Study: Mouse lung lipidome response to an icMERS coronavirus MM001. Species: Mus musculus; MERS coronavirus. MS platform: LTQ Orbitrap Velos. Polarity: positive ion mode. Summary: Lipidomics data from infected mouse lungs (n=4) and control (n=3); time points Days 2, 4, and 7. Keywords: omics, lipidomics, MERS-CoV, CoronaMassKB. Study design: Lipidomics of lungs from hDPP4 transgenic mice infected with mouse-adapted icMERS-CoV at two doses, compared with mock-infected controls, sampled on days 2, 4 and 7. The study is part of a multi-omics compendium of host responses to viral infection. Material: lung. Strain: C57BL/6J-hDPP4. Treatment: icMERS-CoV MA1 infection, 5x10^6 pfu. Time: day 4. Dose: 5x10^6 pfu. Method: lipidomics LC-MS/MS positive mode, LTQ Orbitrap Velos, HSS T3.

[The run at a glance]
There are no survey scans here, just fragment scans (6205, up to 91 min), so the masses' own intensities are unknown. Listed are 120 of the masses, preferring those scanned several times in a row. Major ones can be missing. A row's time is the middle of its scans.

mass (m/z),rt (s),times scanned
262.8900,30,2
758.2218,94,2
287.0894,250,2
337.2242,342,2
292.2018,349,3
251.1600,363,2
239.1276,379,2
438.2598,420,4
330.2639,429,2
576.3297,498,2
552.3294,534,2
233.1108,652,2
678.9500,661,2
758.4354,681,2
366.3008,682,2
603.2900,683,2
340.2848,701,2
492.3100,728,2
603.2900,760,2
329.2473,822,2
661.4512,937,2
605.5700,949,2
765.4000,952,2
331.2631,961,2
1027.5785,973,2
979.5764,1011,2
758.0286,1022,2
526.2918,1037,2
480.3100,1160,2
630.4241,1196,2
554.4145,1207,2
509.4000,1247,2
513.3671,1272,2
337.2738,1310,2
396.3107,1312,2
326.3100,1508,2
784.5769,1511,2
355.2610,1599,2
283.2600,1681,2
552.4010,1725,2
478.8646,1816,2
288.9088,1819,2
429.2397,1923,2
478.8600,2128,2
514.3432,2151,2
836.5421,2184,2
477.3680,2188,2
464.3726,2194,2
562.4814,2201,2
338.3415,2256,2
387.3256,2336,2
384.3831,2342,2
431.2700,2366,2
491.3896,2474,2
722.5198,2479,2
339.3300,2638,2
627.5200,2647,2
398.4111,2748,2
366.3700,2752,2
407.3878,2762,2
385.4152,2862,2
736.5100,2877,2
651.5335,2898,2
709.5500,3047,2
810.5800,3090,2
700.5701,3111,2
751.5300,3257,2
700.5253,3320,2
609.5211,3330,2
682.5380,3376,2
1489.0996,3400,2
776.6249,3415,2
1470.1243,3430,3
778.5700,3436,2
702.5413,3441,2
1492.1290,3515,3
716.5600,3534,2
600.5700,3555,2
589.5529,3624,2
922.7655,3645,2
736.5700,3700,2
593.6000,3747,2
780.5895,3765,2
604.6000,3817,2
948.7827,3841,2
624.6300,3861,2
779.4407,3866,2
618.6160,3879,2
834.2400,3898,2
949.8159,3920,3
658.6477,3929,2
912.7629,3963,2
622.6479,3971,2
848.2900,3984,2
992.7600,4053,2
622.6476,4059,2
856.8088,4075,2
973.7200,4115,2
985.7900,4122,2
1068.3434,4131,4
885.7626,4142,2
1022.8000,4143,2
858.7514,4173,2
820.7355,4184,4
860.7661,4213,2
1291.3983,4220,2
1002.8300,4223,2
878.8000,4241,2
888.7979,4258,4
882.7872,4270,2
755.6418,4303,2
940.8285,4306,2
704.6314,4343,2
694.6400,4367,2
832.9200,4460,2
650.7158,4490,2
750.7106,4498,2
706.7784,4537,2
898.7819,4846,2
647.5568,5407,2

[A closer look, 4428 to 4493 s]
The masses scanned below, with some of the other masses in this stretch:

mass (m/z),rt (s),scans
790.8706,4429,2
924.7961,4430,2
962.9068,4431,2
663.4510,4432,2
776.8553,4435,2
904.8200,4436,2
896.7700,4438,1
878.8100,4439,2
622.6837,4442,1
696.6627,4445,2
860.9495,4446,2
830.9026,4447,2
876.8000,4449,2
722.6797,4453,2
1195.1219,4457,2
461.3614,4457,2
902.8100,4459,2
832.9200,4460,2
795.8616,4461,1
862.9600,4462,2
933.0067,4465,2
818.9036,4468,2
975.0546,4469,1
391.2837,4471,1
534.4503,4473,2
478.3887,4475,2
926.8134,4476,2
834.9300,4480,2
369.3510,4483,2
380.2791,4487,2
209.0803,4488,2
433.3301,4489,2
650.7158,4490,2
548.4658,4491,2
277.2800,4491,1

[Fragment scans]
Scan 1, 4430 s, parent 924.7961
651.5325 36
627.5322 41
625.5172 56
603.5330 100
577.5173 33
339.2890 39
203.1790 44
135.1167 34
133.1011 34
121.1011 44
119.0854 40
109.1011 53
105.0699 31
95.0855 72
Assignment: [M+NH4]+ of TG 56:6, C59H102O6 (rule-based lipid annotation). Only the total of carbons and double bonds is known.
Assigned peaks: 651.5325 C43H71O4+ | 627.5322 C41H71O4+ | 625.5172 C41H69O4+ | 603.5330 C39H71O4+ | 577.5173 C37H69O4+ | 339.2890 C21H39O3+ | 203.1790 C15H23+ | 135.1167 C10H15+ | 133.1011 C10H13+ | 121.1011 C9H13+ | 119.0854 C9H11+ | 109.1011 C8H13+ | 105.0699 C8H9+ | 95.0855 C7H11+

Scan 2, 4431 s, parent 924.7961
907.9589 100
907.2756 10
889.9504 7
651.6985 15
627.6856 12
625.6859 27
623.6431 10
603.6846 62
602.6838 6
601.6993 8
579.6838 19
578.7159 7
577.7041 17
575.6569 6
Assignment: Tentative composition C59H106NO6+.

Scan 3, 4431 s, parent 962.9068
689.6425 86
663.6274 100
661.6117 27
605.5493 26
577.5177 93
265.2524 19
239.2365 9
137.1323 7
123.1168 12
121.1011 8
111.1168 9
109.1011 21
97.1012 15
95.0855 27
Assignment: Level 3: TG 58:1 | C61H116O6 | [M+NH4]+.
Assigned peaks: 689.6425 C45H85O4+ | 663.6274 C43H83O4+ | 661.6117 C43H81O4+ | 605.5493 C39H73O4+ | 577.5177 C37H69O4+ | 265.2524 C18H33O+ | 239.2365 C16H31O+ | 137.1323 C10H17+ | 123.1168 C9H15+ | 121.1011 C9H13+ | 111.1168 C8H15+ | 109.1011 C8H13+ | 97.1012 C7H13+ | 95.0855 C7H11+

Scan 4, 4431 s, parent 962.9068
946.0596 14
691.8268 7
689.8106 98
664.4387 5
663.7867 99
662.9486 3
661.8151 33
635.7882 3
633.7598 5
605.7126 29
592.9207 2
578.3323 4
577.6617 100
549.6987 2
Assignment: Likely formula C61H116O6 ([M+NH4]+, ion C61H120NO6+).

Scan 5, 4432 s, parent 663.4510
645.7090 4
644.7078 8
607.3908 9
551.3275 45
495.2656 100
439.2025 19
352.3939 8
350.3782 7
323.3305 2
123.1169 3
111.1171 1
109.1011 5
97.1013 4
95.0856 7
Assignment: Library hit: Tris(2,4-di-tert-butylphenyl)phosphate; C42H63O4P; [M+H]+; CC(C)(C)c1ccc(OP(=O)(Oc2ccc(C(C)(C)C)cc2C(C)(C)C)Oc2ccc(C(C)(C)C)cc2C(C)(C)C)c(C(C)(C)C)c1. Regioisomers cannot be ruled out by MS2.
Assigned peaks: 607.3908 C38H56O4P+ (loss of C4H8) | 551.3275 C34H48O4P+ | 495.2656 C30H40O4P+ | 439.2025 C26H32O4P+

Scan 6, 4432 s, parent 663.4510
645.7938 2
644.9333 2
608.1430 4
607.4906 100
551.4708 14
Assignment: Ion formula C42H64O4P+; adduct and structure open. A better scan would help confirm this.

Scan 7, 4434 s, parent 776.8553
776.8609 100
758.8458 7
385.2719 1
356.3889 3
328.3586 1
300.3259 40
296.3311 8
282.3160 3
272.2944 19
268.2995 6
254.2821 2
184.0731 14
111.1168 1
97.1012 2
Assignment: Neutral losses: H2O to 758.8458. Small ions: 97.1012 C7H13+. No formula scored well. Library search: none.

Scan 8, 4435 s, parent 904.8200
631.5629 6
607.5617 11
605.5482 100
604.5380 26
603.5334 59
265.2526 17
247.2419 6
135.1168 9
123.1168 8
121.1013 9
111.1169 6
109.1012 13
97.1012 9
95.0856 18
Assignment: Small ions: 135.1168 C10H15+, 123.1168 C9H15+, 121.1013 C9H13+, 111.1169 C8H15+, 109.1012 C8H13+, 97.1012 C7H13+, 95.0856 C7H11+. No formula scored well. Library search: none.

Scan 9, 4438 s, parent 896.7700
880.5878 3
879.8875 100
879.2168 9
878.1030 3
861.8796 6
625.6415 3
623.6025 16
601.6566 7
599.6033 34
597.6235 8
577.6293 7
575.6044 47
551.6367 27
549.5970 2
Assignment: Tentative composition C57H102NO6+.

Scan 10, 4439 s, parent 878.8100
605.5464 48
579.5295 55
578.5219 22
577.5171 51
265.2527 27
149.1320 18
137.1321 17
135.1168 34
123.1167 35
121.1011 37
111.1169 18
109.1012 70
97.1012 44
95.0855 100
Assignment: [M+NH4]+ of TG 52:1, C55H104O6 (rule-based lipid annotation).
Assigned peaks: 605.5464 C39H73O4+ | 577.5171 C37H69O4+ | 265.2527 C18H33O+ | 149.1320 C11H17+ | 137.1321 C10H17+ | 135.1168 C10H15+ | 123.1167 C9H15+ | 121.1011 C9H13+ | 111.1169 C8H15+ | 109.1012 C8H13+ | 97.1012 C7H13+ | 95.0855 C7H11+

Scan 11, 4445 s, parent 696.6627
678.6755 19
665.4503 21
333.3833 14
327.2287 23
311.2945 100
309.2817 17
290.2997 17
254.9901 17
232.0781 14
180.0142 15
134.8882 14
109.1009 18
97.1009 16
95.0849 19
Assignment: Tentative composition C47H86NO2+. A better scan would help confirm this.

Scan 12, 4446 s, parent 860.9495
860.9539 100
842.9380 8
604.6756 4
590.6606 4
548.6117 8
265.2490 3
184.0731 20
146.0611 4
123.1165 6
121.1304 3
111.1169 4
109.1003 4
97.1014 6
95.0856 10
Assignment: Neutral losses: H2O to 842.9380. Small ions: 123.1165 C9H15+, 111.1169 C8H15+, 97.1014 C7H13+, 95.0856 C7H11+. No formula scored well. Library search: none.

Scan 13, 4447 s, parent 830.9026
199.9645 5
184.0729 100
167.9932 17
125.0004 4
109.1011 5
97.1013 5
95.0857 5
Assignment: Small ions: 109.1011 C8H13+, 97.1013 C7H13+. No formula scored well. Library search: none.

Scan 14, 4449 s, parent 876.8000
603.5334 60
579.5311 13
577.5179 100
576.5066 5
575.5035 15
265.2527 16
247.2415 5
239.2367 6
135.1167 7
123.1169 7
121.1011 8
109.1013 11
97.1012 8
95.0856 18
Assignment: Lipid: TG 52:2 (C55H102O6, [M+NH4]+).
Assigned peaks: 603.5334 C39H71O4+ | 579.5311 C37H71O4+ | 577.5179 C37H69O4+ | 575.5035 C37H67O4+ | 265.2527 C18H33O+ | 247.2415 C18H31+ | 239.2367 C16H31O+ | 135.1167 C10H15+ | 123.1169 C9H15+ | 121.1011 C9H13+ | 109.1013 C8H13+ | 97.1012 C7H13+ | 95.0856 C7H11+

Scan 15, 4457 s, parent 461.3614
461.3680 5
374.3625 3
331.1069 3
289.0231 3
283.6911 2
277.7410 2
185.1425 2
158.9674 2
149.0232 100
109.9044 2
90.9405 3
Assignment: Tentative composition C29H49O4+. Estimated probability 0.59.
Possible structures for C29H48O4 [M+H]+ (probability): 1-O-decyl 2-O-undecyl benzene-1,2-dicarboxylate, CCCCCCCCCCCOC(=O)c1ccccc1C(=O)OCCCCCCCCCC 0.17 | 1-O-decyl 2-O-(9-methyldecyl) benzene-1,2-dicarboxylate, CCCCCCCCCCOC(=O)c1ccccc1C(=O)OCCCCCCCCC(C)C 0.05 | 1-O-hexadecyl 2-O-(3-methylbutyl) benzene-1,2-dicarboxylate, CCCCCCCCCCCCCCCCOC(=O)c1ccccc1C(=O)OCCC(C)C 0.04 | CCCCCCCCCCCCCCOC(=O)c1ccccc1C(=O)OC(C)CCC(C)C 0.03 | 2-O-(8-methylnonyl) 1-O-undecyl benzene-1,2-dicarboxylate, CCCCCCCCCCCOC(=O)c1ccccc1C(=O)OCCCCCCCC(C)C 0.03 | not listed 0.68
Assigned peaks: 149.0232 C8H5O3+

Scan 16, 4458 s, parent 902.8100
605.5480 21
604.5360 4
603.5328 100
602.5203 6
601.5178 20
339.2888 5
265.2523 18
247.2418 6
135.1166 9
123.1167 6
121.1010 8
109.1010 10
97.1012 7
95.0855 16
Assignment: Lipid: TG 54:3 (C57H104O6, [M+NH4]+).
Assigned peaks: 605.5480 C39H73O4+ | 603.5328 C39H71O4+ | 601.5178 C39H69O4+ | 339.2888 C21H39O3+ | 265.2523 C18H33O+ | 247.2418 C18H31+ | 135.1166 C10H15+ | 123.1167 C9H15+ | 121.1010 C9H13+ | 109.1010 C8H13+ | 97.1012 C7H13+ | 95.0855 C7H11+

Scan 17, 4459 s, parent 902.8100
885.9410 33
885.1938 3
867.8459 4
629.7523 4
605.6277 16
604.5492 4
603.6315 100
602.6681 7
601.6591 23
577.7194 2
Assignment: Ion formula C57H108NO6+; adduct and structure open. A better scan would help confirm this. Estimated probability 0.98.
Assigned peaks: 604.5492 C35H74NO6+

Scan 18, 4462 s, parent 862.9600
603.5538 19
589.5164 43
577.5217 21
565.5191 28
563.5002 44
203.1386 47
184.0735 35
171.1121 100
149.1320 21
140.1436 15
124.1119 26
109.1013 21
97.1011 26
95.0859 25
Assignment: Small ions: 149.1320 C11H17+, 140.1436 C9H18N+, 124.1119 C8H14N+, 109.1013 C8H13+, 97.1011 C7H13+, 95.0859 C7H11+. No formula scored well. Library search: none.

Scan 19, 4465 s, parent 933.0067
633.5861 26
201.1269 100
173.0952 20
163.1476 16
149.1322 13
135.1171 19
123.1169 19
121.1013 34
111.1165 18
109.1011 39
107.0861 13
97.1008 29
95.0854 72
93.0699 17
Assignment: Small ions: 163.1476 C12H19+, 149.1322 C11H17+, 135.1171 C10H15+, 123.1169 C9H15+, 121.1013 C9H13+, 111.1165 C8H15+, 109.1011 C8H13+, 107.0861 C8H11+, 97.1008 C7H13+, 95.0854 C7H11+, 93.0699 C7H9+. No formula scored well. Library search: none.

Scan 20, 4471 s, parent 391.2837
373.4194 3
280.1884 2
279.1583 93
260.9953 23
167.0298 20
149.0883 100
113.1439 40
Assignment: Tentative composition C24H39O4+. Some main peaks are unassigned, so the spectrum may be mixed.

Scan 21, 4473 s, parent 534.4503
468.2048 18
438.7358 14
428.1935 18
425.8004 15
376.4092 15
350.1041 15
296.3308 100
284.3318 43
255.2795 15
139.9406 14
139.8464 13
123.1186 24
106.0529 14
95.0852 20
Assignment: Tentative composition C33H60NO4+.

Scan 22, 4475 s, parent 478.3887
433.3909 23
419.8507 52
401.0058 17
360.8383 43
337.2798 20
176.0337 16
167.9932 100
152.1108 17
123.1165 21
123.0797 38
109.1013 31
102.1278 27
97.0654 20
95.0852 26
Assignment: Small ions: 123.1165 C9H15+, 109.1013 C8H13+, 102.1278 C6H16N+, 97.0654 C6H9O+, 95.0852 C7H11+. No formula scored well. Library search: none.

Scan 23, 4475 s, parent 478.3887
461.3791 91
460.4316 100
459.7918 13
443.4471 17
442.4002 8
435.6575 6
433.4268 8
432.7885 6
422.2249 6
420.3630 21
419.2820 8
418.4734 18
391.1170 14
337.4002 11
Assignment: Tentative composition C29H52NO4+.

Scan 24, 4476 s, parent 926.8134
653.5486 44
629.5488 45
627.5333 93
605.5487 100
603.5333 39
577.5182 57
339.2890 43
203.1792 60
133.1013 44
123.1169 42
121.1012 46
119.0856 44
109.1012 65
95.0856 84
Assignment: Lipid: TG 56:5 (C59H104O6, [M+NH4]+).
Assigned peaks: 653.5486 C43H73O4+ | 629.5488 C41H73O4+ | 627.5333 C41H71O4+ | 605.5487 C39H73O4+ | 603.5333 C39H71O4+ | 577.5182 C37H69O4+ | 339.2890 C21H39O3+ | 203.1792 C15H23+ | 133.1013 C10H13+ | 123.1169 C9H15+ | 121.1012 C9H13+ | 119.0856 C9H11+ | 109.1012 C8H13+ | 95.0856 C7H11+

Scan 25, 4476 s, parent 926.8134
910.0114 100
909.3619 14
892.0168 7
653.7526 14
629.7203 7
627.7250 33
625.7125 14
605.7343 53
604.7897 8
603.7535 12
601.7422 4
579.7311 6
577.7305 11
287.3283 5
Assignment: Tentative composition C59H108NO6+.

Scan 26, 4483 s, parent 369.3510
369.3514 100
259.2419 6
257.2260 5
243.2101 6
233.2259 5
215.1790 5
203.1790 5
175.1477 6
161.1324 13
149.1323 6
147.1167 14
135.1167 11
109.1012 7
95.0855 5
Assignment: Ion formula C27H45+; adduct and structure open. Estimated probability 1.00. Class: Steroids and steroid derivatives.
Assigned peaks: 369.3514 precursor | 259.2419 C19H31+ | 257.2260 C19H29+ | 243.2101 C18H27+ | 233.2259 C17H29+ | 215.1790 C16H23+ | 203.1790 C15H23+ | 175.1477 C13H19+ | 161.1324 C12H17+ | 149.1323 C11H17+ | 147.1167 C11H15+ | 135.1167 C10H15+ | 109.1012 C8H13+ | 95.0855 C7H11+

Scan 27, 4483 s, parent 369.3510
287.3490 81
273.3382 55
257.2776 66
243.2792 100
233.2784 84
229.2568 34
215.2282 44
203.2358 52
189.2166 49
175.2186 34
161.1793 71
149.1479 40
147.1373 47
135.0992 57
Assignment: Ion formula C27H45+; adduct and structure open. A better scan would help confirm this. Some main peaks are unassigned, so the spectrum may be mixed.

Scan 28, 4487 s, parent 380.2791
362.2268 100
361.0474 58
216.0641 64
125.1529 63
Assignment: Tentative composition C22H38NO4+.

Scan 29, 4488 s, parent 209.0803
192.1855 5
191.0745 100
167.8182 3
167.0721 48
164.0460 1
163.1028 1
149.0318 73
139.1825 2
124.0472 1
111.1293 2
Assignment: Likely formula C11H12O4 ([M+H]+, ion C11H13O4+). Some main peaks are unassigned, so the spectrum may be mixed.

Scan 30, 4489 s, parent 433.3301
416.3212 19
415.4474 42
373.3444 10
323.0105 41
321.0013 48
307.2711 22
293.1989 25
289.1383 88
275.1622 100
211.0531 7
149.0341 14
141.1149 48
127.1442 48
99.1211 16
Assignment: Tentative composition C27H45O4+. Some main peaks are unassigned, so the spectrum may be mixed.

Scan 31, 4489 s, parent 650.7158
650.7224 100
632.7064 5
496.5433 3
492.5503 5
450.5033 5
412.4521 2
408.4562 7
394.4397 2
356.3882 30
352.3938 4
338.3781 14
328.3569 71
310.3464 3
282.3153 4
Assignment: Tentative composition C44H92NO+. Estimated probability 0.68.
Assigned peaks: 650.7224 precursor | 632.7064 C44H90N+ (loss of H2O) | 496.5433 C33H70NO+ | 492.5503 C34H70N+ | 450.5033 C31H64N+ | 408.4562 C28H58N+ | 356.3882 C23H50NO+ | 352.3938 C24H50N+ | 338.3781 C23H48N+ | 328.3569 C21H46NO+ | 282.3153 C19H40N+

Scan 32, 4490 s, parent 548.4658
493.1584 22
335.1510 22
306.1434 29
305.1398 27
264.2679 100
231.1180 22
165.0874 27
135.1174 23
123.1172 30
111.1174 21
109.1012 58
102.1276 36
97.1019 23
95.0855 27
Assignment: Tentative composition C34H62NO4+. Estimated probability 0.60.
Assigned peaks: 264.2679 C18H34N+ | 135.1174 C10H15+ | 123.1172 C9H15+ | 111.1174 C8H15+ | 109.1012 C8H13+ | 102.1276 C6H16N+ | 97.1019 C7H13+ | 95.0855 C7H11+

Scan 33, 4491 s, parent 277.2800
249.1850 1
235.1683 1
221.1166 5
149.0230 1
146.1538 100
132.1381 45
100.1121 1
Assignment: No formula scored well. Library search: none.

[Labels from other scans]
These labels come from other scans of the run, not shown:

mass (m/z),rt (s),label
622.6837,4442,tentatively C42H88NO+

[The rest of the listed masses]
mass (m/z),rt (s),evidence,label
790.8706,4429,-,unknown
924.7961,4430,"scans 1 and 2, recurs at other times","TG 56:6, C59H102O6 [M+NH4]+ (perhaps background, or a peak's tail)"
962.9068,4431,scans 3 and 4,"TG 58:1, C61H116O6 [M+NH4]+"
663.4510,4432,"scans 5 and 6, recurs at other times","putatively Tris(2,4-di-tert-butylphenyl)phosphate, C42H63O4P [M+H]+, usually a lab contaminant (perhaps background, or a peak's tail)"
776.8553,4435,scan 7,unknown
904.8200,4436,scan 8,unknown
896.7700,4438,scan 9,tentatively C57H102NO6+
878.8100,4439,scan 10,"TG 52:1, C55H104O6 [M+NH4]+"
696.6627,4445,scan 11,tentatively C47H86NO2+
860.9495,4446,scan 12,unknown
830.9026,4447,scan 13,unknown
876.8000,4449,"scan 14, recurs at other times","TG 52:2, C55H102O6 [M+NH4]+ (perhaps background, or a peak's tail)"
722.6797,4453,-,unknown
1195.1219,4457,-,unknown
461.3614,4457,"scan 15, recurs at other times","tentatively C29H49O4+ (perhaps background, or a peak's tail)"
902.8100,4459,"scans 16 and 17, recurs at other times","TG 54:3, C57H104O6 [M+NH4]+ (perhaps background, or a peak's tail)"
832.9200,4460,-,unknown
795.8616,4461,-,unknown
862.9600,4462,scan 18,unknown
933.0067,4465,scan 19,unknown
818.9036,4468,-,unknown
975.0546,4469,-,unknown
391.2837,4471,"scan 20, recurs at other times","tentatively C24H39O4+ (the spectrum may be mixed) (perhaps background, or a peak's tail)"
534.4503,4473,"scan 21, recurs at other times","tentatively C33H60NO4+ (perhaps background, or a peak's tail)"
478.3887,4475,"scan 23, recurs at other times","tentatively C29H52NO4+ (perhaps background, or a peak's tail)"
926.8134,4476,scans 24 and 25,"TG 56:5, C59H104O6 [M+NH4]+"
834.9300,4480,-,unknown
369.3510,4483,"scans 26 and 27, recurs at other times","C27H45+ (perhaps background, or a peak's tail)"
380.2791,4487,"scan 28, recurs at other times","tentatively C22H38NO4+ (perhaps background, or a peak's tail)"
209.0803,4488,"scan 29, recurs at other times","probably C11H12O4 [M+H]+ (the spectrum may be mixed) (perhaps background, or a peak's tail)"
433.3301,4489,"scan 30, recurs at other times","tentatively C27H45O4+ (the spectrum may be mixed) (perhaps background, or a peak's tail)"
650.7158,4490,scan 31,tentatively C44H92NO+
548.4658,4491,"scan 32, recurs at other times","tentatively C34H62NO4+ (perhaps background, or a peak's tail)"
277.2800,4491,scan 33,unknown